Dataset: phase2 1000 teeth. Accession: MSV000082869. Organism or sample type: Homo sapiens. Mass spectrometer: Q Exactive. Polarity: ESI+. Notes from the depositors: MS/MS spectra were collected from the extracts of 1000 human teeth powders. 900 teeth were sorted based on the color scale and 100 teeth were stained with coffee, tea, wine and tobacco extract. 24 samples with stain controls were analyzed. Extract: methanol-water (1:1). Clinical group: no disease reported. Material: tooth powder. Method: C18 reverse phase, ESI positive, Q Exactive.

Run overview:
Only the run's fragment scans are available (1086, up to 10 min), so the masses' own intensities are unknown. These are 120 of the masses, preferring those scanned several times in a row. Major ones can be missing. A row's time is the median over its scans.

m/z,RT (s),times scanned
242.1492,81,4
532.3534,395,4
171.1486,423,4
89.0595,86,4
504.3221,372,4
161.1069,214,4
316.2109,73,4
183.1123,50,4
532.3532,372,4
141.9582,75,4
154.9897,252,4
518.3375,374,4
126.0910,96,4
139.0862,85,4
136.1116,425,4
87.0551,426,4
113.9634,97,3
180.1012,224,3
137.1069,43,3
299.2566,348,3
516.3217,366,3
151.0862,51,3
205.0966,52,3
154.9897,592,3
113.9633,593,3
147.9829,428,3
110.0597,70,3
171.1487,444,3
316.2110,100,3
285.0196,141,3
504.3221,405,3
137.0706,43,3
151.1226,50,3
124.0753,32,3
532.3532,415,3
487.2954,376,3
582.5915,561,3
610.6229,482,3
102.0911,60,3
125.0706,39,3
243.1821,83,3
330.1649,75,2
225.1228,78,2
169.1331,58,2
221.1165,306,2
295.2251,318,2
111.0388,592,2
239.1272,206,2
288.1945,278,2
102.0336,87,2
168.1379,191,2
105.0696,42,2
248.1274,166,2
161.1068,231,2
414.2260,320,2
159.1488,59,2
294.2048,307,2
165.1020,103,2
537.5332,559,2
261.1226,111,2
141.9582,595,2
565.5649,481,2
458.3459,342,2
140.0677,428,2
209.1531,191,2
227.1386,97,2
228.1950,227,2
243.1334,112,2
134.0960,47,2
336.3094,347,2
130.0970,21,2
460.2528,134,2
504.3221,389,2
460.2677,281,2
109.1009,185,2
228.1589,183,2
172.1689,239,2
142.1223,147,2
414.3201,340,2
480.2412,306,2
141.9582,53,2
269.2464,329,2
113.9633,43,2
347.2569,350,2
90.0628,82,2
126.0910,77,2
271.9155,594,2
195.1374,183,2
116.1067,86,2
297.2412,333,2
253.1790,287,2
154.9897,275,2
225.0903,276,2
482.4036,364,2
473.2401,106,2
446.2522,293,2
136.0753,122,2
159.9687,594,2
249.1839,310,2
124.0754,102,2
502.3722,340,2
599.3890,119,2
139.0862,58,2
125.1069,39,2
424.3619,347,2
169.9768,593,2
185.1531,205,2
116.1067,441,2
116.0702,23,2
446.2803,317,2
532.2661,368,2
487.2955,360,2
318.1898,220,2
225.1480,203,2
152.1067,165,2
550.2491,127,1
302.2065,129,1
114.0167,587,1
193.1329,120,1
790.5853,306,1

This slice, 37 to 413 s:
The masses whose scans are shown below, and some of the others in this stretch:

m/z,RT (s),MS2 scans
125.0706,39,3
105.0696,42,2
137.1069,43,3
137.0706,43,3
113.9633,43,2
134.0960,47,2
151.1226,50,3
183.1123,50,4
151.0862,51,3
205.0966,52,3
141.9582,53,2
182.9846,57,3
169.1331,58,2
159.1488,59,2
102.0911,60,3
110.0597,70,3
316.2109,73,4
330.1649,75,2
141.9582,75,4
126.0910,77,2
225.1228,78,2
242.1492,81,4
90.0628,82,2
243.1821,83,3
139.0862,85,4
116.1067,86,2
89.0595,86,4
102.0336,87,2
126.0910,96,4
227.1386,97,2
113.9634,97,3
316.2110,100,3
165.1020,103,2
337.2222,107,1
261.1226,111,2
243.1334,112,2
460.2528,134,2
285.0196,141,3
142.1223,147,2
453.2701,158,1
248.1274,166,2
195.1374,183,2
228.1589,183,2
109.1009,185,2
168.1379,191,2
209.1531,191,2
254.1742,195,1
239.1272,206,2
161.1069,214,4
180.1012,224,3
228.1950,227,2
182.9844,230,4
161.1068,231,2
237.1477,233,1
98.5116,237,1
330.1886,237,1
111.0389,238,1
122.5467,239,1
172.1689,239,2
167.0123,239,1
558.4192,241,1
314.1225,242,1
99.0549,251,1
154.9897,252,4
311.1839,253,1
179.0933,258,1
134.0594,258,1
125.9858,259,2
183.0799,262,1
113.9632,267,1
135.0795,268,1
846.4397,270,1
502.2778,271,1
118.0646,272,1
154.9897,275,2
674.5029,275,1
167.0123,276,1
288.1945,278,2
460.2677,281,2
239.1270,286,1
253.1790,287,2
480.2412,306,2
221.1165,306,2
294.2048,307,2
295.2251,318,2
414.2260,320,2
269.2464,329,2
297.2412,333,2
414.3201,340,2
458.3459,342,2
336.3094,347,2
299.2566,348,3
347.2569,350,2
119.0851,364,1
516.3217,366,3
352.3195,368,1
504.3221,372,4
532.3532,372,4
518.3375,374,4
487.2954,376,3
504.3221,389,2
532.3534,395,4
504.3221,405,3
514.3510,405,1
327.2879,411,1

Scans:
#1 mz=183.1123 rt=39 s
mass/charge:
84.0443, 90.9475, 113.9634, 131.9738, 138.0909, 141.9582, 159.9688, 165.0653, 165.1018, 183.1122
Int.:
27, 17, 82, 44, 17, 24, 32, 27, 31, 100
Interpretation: The ion is C9H15N2O2+. A better scan would help confirm this.

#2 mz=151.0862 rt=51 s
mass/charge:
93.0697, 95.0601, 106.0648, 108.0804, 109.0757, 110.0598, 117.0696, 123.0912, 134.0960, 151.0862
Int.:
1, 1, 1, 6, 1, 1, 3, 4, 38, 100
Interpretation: Likely formula C8H10N2O ([M+H]+, ion C8H11N2O+).

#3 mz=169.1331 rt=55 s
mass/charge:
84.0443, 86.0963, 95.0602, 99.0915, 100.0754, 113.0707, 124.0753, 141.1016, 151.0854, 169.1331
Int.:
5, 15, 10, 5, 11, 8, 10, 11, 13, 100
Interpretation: Likely formula C9H16N2O ([M+H]+, ion C9H17N2O+).
Peaks:
  84.0443 C4H6NO+ (loss of C5H11N)
  86.0963 C5H12N+ (loss of C4H5NO)
  95.0602 C5H7N2+ (loss of C4H10O)
  99.0915 C5H11N2+ (loss of C4H6O)
  100.0754 C5H10NO+ (loss of C4H7N)
  113.0707 C5H9N2O+ (loss of C4H8)
  124.0753 C7H10NO+ (loss of C2H7N)
  141.1016 C7H13N2O+ (loss of C2H4)
  169.1331 precursor

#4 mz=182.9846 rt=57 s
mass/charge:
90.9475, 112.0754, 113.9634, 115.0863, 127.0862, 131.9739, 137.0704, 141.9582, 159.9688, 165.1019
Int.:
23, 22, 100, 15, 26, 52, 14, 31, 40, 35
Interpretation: Reads as iron adduct ion (FeC5H7N2O2+).

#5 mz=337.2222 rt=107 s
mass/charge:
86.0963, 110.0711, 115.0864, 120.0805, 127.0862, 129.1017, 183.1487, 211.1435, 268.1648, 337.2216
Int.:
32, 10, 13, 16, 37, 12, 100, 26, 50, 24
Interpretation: Formula C17H28N4O3 ([M+H]+), rings plus double bonds: 6. No structure assigned.
Peaks:
  86.0963 C5H12N+
  110.0711 C5H8N3+
  115.0864 C5H11N2O+
  120.0805 C8H10N+
  127.0862 C6H11N2O+
  129.1017 C6H13N2O+
  183.1487 C10H19N2O+ (loss of C7H10N2O2)
  211.1435 C11H19N2O2+ (loss of C6H10N2O)
  268.1648 C13H22N3O3+ (loss of C4H7N)
  337.2216 precursor

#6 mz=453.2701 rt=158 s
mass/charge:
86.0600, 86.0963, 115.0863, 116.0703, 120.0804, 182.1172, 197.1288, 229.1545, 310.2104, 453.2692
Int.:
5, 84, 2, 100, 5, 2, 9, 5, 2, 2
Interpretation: The ion is C22H37N4O6+.
Peaks:
  86.0600 C4H8NO+
  86.0963 C5H12N+
  116.0703 C5H10NO2+
  120.0804 C8H10N+
  197.1288 C10H17N2O2+
  229.1545 C11H21N2O3+
  453.2692 precursor

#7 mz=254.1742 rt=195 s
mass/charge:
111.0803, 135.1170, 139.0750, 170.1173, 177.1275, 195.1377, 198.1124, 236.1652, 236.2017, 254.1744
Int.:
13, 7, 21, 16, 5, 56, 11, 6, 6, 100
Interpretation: The ion is C14H24NO3+.
Peaks:
  111.0803 C7H11O+ (loss of C7H13NO2)
  135.1170 C10H15+ (loss of C4H9NO3)
  139.0750 C8H11O2+ (loss of C6H13NO)
  170.1173 C9H16NO2+ (loss of C5H8O)
  177.1275 C12H17O+ (loss of C2H7NO2)
  195.1377 C12H19O2+ (loss of C2H5NO)
  198.1124 C10H16NO3+ (loss of C4H8)
  254.1744 precursor

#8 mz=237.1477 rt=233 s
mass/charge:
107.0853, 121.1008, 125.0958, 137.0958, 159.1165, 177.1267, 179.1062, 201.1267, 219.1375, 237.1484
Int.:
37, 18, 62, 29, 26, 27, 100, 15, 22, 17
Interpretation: Likely formula C14H20O3 ([M+H]+, ion C14H21O3+).
Candidates for C14H20O3 [M+H]+, with the chance of each:
  CC(=O)C=C(C)C12OOC(C=C1C)CC2(C)C 0.34
  CC(=O)C=C(C)C12OC1(C)C1OC1CC2(C)C 0.06
  CC(=O)CCCC(C)=CC1CC(C)=CC(=O)O1 0.04
  other 0.56
Peaks:
  107.0853 C8H11+ (loss of C6H10O3)
  121.1008 C9H13+ (loss of C5H8O3)
  125.0958 C8H13O+ (loss of C6H8O2)
  137.0958 C9H13O+ (loss of C5H8O2)
  159.1165 C12H15+ (loss of C2H6O3)
  177.1267 C12H17O+ (loss of C2H4O2)
  179.1062 C11H15O2+ (loss of C3H6O)
  201.1267 C14H17O+ (loss of 2 H2O)
  219.1375 C14H19O2+ (loss of H2O)
  237.1484 precursor

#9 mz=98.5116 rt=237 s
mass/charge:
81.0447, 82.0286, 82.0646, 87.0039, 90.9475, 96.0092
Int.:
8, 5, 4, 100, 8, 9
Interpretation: Not annotated.

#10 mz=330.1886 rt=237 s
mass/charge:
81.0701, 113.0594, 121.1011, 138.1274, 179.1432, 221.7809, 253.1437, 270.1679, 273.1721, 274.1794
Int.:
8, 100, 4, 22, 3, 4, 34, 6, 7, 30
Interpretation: Ion formula probably C16H28NO6+. Another ion of the same compound would help confirm this.
Peaks:
  81.0701 C6H9+
  113.0594 C6H9O2+
  121.1011 C9H13+
  138.1274 C9H16N+ (loss of C7H12O6)
  253.1437 C14H21O4+ (loss of C2H7NO2)

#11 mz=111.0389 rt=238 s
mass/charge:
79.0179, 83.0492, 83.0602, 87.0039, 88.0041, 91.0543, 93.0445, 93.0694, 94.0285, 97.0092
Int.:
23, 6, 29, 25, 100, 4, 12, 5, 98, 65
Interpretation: Not annotated.

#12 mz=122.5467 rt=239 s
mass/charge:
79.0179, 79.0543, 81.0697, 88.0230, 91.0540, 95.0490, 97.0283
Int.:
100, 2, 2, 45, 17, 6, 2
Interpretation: Unknown.

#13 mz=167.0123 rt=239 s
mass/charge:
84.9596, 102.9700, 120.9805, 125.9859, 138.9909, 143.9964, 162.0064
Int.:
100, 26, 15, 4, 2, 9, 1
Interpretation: Reads as inorganic or metal-containing ion.

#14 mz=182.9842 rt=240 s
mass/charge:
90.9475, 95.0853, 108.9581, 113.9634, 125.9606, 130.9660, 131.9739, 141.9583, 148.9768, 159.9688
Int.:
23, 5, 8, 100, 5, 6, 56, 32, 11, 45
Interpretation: Reads as inorganic or metal-containing ion.

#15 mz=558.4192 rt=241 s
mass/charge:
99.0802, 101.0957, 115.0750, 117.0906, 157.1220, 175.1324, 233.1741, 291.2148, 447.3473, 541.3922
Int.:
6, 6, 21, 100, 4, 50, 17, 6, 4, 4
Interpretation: [M+NH4]+ of C27H56O10; best candidate, uncertain: PPG (9), CC(O)COC(C)COC(C)COC(C)COC(C)COC(C)COC(C)COC(C)COC(C)CO. Likely class: Organooxygen compounds.
Candidates for C27H56O10 [M+NH4]+, with the chance of each:
  PPG (9), CC(O)COC(C)COC(C)COC(C)COC(C)COC(C)COC(C)COC(C)COC(C)CO 0.67
  other 0.33
Peaks:
  99.0802 C6H11O+
  101.0957 C6H13O+
  115.0750 C6H11O2+
  117.0906 C6H13O2+
  157.1220 C9H17O2+
  175.1324 C9H19O3+
  233.1741 C12H25O4+
  291.2148 C15H31O5+
  541.3922 C27H57O10+ (loss of NH3)

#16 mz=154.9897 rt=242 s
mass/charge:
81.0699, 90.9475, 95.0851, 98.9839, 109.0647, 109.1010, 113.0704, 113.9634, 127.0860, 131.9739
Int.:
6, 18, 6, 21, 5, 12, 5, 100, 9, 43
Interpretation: Reads as inorganic or metal-containing ion.

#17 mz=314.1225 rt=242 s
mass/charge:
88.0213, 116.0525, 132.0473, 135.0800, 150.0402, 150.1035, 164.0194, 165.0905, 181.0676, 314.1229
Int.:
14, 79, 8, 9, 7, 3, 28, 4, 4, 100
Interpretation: Candidate ion formulas, none certain: C15H24NO2S2+, score 0.60. If right, neutral C15H23NO2S2, [M+H]+. Assuming C15H24NO2S2+: assigned product ions: 181.0676 C10H13OS+, 165.0905 C10H13O2+, 164.0194 C5H10NOS2+, 150.0402 C5H12NS2+, 135.0800 C9H11O+, 132.0473 C5H10NOS+, 116.0525 C5H10NS+, 88.0213 C3H6NS+.

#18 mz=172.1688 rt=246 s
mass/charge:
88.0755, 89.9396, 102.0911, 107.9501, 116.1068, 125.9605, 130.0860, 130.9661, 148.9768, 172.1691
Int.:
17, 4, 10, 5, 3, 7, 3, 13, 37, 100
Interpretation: Likely formula C10H21NO ([M+H]+, ion C10H22NO+).

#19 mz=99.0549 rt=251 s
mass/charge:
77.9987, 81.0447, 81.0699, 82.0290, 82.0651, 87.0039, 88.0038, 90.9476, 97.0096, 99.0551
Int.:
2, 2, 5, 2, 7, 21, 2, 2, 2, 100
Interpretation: Likely formula C4H6N2O ([M+H]+, ion C4H7N2O+).

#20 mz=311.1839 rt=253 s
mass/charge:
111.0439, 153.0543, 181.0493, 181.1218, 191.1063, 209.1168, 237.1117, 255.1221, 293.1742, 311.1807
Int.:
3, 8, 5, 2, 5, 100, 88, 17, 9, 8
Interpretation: Likely formula C17H26O5 ([M+H]+, ion C17H27O5+).
Peaks:
  153.0543 C8H9O3+ (loss of C9H18O2)
  181.0493 C9H9O4+ (loss of C8H18O)
  191.1063 C12H15O2+ (loss of C5H12O3)
  209.1168 C12H17O3+ (loss of C5H10O2)
  237.1117 C13H17O4+ (loss of C4H10O)
  255.1221 C13H19O5+ (loss of C4H8)
  293.1742 C17H25O4+ (loss of H2O)

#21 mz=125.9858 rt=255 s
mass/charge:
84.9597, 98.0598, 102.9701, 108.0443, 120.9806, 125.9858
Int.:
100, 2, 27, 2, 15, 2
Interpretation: Reads as calcium adduct ion (CaC3H4NO2+).

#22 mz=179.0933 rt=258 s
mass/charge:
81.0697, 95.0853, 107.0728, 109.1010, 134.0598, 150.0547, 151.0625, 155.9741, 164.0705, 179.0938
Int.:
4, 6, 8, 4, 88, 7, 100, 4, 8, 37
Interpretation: Losses from the precursor: C2H4 to 151.0625.

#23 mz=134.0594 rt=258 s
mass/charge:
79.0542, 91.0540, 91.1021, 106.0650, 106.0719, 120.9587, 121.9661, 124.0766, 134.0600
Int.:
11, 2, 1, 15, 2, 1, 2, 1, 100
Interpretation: Likely formula C8H7NO ([M+H]+, ion C8H8NO+).
Candidates, with the chance of each:
  1,5-dihydrocyclopenta[b]pyridin-4-one, O=c1cc[nH]c2c1CC=C2 as [M+H]+ 0.12
  2-Amino-3-methylbenzoic acid, Cc1cccc(C(=O)O)c1N as [M+H-H2O]+ 0.05
  N-Methylanthranilic Acid, CNc1ccccc1C(=O)O as [M+H-H2O]+ 0.03
  other 0.80
Peaks:
  79.0542 C6H7+ (loss of C2HNO)
  91.0540 C7H7+ (loss of HNCO)
  106.0650 C7H8N+ (loss of CO)
  134.0600 precursor

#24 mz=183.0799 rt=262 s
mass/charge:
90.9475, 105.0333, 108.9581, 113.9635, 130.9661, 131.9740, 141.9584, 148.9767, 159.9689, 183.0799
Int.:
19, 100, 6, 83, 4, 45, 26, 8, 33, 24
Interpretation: Likely Benzophenone, O=C(c1ccccc1)c1ccccc1 (C13H10O, [M+H]+). Much of the strong signal is not assigned to this ion.

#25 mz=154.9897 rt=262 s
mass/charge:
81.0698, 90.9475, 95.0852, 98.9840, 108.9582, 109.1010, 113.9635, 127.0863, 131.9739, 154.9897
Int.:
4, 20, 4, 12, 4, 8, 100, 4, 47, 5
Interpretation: Reads as inorganic or metal-containing ion.

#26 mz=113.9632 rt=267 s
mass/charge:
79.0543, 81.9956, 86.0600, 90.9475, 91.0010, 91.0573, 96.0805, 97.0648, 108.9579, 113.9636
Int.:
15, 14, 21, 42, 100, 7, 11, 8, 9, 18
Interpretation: Not annotated.

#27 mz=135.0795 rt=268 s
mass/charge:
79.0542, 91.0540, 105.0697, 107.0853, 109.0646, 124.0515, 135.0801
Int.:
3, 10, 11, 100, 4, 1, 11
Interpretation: Likely formula C9H10O ([M+H]+, ion C9H11O+). Likely class: Benzene and substituted derivatives.
Candidates for C9H10O [M+H]+, with the chance of each:
  3,4-Dimethylbenzaldehyde, Cc1ccc(C=O)cc1C 0.15
  2,4-Dimethylbenzaldehyde, Cc1ccc(C=O)c(C)c1 0.07
  3,5-Dimethylbenzaldehyde, Cc1cc(C)cc(C=O)c1 0.04
  other 0.74
Peaks:
  91.0540 C7H7+ (loss of C2H4O)
  105.0697 C8H9+ (loss of CH2O)
  107.0853 C8H11+ (loss of CO)
  109.0646 C7H9O+ (loss of C2H2)
  135.0801 precursor

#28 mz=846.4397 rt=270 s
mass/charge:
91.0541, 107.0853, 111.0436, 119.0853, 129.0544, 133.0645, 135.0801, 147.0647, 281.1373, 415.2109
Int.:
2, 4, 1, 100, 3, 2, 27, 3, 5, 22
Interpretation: Ion formula probably C48H64NO12+. Another ion of the same compound would help confirm this.
Peaks:
  107.0853 C8H11+
  119.0853 C9H11+
  135.0801 C9H11O+
  281.1373 C15H21O5+
  415.2109 C24H31O6+

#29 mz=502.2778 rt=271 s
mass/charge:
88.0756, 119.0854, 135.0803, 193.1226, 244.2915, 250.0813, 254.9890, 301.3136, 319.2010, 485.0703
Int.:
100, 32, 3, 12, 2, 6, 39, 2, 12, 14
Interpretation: The ion is C28H40NO7+. Likely class: Benzene and substituted derivatives. A better scan would help confirm this.
Peaks:
  119.0854 C9H11+
  193.1226 C12H17O2+

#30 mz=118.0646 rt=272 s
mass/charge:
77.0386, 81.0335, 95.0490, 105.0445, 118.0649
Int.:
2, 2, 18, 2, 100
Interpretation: Ion formula probably C8H8N+.

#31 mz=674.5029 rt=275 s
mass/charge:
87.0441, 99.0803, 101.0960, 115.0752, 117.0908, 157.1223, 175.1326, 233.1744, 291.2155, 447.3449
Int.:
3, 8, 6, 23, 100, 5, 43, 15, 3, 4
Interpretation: Likely PPG (11), CC(O)COC(C)COC(C)COC(C)COC(C)COC(C)COC(C)COC(C)COC(C)COC(C)COC(C)CO (C33H68O12, [M+NH4]+). Likely class: Organooxygen compounds.
Candidates for C33H68O12 [M+NH4]+, with the chance of each:
  PPG (11), CC(O)COC(C)COC(C)COC(C)COC(C)COC(C)COC(C)COC(C)COC(C)COC(C)COC(C)CO 0.71
  other 0.29
Peaks:
  99.0803 C6H11O+
  101.0960 C6H13O+
  115.0752 C6H11O2+
  117.0908 C6H13O2+
  157.1223 C9H17O2+
  175.1326 C9H19O3+
  233.1744 C12H25O4+

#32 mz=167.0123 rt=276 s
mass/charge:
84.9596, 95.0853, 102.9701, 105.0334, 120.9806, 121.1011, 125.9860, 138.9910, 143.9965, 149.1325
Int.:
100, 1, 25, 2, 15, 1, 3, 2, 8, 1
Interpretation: Reads as inorganic or metal-containing ion.

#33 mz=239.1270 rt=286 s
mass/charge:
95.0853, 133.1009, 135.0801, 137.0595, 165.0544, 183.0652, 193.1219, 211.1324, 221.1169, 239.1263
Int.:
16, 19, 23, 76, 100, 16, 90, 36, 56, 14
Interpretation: Likely formula C13H18O4 ([M+H]+, ion C13H19O4+). A better scan would help confirm this.
Peaks:
  95.0853 C7H11+ (loss of C6H8O4)
  133.1009 C10H13+ (loss of C3H6O4)
  135.0801 C9H11O+ (loss of C4H8O3)
  137.0595 C8H9O2+ (loss of C5H10O2)
  165.0544 C9H9O3+ (loss of C4H10O)
  183.0652 C9H11O4+ (loss of C4H8)
  193.1219 C12H17O2+ (loss of CH2O2)
  211.1324 C12H19O3+ (loss of CO)
  221.1169 C13H17O3+ (loss of H2O)
  239.1263 precursor

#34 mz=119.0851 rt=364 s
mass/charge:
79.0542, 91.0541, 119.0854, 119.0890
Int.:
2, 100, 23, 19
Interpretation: The ion is C9H11+.
Peaks:
  91.0541 C7H7+ (loss of C2H4)
  119.0854 precursor

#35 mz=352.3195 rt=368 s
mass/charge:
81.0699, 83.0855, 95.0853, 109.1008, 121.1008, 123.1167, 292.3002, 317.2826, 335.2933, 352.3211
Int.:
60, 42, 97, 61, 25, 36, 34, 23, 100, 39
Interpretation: The ion is C22H42NO2+.
Peaks:
  81.0699 C6H9+
  83.0855 C6H11+
  95.0853 C7H11+
  109.1008 C8H13+
  121.1008 C9H13+
  123.1167 C9H15+
  292.3002 C20H38N+ (loss of C2H4O2)
  317.2826 C22H37O+ (loss of H2O + NH3)
  335.2933 C22H39O2+ (loss of NH3)
  352.3211 precursor

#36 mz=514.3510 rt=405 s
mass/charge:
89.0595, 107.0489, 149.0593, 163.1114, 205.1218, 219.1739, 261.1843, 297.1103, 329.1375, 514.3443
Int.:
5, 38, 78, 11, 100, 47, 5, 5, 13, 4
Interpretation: The ion is C31H48NO5+.
Peaks:
  107.0489 C7H7O+
  149.0593 C9H9O2+
  163.1114 C11H15O+
  205.1218 C13H17O2+
  219.1739 C15H23O+
  261.1843 C17H25O2+
  329.1375 C19H21O5+ (loss of C12H27N)

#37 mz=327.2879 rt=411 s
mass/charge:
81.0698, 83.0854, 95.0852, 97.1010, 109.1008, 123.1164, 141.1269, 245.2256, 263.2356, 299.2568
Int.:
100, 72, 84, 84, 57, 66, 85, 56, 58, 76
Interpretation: Level 3: related to FA 18:2 ethyl ester, with +H2O (+18.0106 Da). Ion formula C20H39O3+. Reads as water added: a hydrated form, or a less dehydrated ion of the same compound. Treat the relationship as a lead only.
Peaks:
  81.0698 C6H9+
  83.0854 C6H11+
  95.0852 C7H11+
  97.1010 C7H13+
  109.1008 C8H13+
  123.1164 C9H15+
  141.1269 C9H17O+ (loss of C11H22O2)
  245.2256 C18H29+
  263.2356 C18H31O+

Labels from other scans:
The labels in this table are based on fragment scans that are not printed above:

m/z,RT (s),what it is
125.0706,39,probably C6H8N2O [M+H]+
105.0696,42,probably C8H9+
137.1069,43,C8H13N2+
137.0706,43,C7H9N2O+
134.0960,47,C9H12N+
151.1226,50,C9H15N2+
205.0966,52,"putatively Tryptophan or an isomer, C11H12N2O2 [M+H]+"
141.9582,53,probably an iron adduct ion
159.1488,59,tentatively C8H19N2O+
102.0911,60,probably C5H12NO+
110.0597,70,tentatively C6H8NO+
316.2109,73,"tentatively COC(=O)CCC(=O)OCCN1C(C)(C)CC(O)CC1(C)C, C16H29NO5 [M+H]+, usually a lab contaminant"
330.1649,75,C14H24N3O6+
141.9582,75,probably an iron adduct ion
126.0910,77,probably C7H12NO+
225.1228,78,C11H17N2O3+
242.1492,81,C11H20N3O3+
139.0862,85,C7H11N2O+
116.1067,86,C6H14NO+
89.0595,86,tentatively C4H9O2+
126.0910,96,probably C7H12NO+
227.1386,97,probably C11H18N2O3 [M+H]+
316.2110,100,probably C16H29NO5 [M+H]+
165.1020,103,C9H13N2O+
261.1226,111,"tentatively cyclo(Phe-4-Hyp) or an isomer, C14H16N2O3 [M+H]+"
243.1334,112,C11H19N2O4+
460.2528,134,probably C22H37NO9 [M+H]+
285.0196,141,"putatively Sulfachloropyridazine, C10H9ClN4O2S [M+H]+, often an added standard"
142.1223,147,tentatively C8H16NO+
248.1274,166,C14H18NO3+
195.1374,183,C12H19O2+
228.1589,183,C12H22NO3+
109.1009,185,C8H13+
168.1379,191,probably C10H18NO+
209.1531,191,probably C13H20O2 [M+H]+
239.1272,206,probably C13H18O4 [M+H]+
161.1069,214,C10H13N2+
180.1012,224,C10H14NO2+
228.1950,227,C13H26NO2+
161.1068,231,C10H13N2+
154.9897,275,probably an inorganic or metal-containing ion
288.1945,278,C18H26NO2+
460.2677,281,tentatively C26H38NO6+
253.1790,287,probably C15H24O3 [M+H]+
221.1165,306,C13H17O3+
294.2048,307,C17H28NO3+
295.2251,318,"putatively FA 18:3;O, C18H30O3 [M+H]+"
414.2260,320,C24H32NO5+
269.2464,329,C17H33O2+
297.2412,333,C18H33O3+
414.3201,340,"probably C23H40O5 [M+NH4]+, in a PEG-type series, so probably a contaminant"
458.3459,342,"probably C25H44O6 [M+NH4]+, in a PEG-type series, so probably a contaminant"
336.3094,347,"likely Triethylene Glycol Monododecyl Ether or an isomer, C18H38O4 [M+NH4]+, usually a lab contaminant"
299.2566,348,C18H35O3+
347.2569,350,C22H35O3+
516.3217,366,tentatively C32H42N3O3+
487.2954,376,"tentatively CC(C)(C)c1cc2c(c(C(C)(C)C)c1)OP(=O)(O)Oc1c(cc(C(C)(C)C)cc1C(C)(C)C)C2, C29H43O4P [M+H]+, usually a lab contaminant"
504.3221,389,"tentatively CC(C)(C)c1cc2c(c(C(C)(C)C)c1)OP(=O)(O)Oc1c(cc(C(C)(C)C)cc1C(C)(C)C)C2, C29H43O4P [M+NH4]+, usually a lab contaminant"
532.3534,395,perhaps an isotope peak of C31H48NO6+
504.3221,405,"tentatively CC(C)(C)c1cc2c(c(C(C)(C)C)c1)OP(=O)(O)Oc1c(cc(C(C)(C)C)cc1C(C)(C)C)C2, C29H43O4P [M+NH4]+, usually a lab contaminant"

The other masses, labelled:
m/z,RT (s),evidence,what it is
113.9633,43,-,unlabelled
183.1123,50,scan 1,probably C9H15N2O2+
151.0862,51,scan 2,probably C8H10N2O [M+H]+
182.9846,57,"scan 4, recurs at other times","probably an iron adduct ion (perhaps background, or a peak's tail)"
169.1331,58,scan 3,probably C9H16N2O [M+H]+
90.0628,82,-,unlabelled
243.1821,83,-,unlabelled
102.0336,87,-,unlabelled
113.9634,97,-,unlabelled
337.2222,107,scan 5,probably C17H28N4O3 [M+H]+
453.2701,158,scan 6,C22H37N4O6+
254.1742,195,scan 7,C14H24NO3+
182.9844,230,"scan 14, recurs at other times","probably an inorganic or metal-containing ion (perhaps background, or a peak's tail)"
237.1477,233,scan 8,probably C14H20O3 [M+H]+
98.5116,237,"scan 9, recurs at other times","unlabelled (perhaps background, or a peak's tail)"
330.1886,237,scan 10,tentatively C16H28NO6+
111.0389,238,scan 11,unlabelled
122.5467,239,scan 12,unlabelled
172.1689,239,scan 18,probably C10H21NO [M+H]+
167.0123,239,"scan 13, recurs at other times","probably an inorganic or metal-containing ion (perhaps background, or a peak's tail)"
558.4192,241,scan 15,"tentatively PPG (9), C27H56O10 [M+NH4]+, usually a lab contaminant"
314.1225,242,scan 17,unlabelled
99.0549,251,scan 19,probably C4H6N2O [M+H]+
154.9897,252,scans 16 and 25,probably an inorganic or metal-containing ion
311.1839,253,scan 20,probably C17H26O5 [M+H]+
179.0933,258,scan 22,unlabelled
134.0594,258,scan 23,probably C8H7NO [M+H]+
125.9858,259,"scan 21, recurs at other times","probably a calcium adduct ion (perhaps background, or a peak's tail)"
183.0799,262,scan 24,"likely Benzophenone, C13H10O [M+H]+ (the spectrum may be mixed), usually a lab contaminant"
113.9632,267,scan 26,unlabelled
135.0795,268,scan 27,probably C9H10O [M+H]+
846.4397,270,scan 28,tentatively C48H64NO12+
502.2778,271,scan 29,probably C28H40NO7+
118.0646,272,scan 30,tentatively C8H8N+
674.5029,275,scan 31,"likely PPG (11), C33H68O12 [M+NH4]+, usually a lab contaminant"
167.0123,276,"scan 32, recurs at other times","probably an inorganic or metal-containing ion (perhaps background, or a peak's tail)"
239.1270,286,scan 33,probably C13H18O4 [M+H]+
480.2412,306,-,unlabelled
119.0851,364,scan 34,C9H11+
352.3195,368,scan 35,C22H42NO2+
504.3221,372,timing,"probably [M+NH4]+ of the molecule that gives 487.2954 (C29H43O4P), usually a lab contaminant"
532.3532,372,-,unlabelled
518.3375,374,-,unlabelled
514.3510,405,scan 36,C31H48NO5+
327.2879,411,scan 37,C20H39O3+

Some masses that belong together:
- At 376 s, 2 masses probably come from one molecule, tentatively CC(C)(C)c1cc2c(c(C(C)(C)C)c1)OP(=O)(O)Oc1c(cc(C(C)(C)C)cc1C(C)(C)C)C2 (C29H43O4P), usually a lab contaminant: 487.2954 [M+H]+ and 504.3221 [M+NH4]+.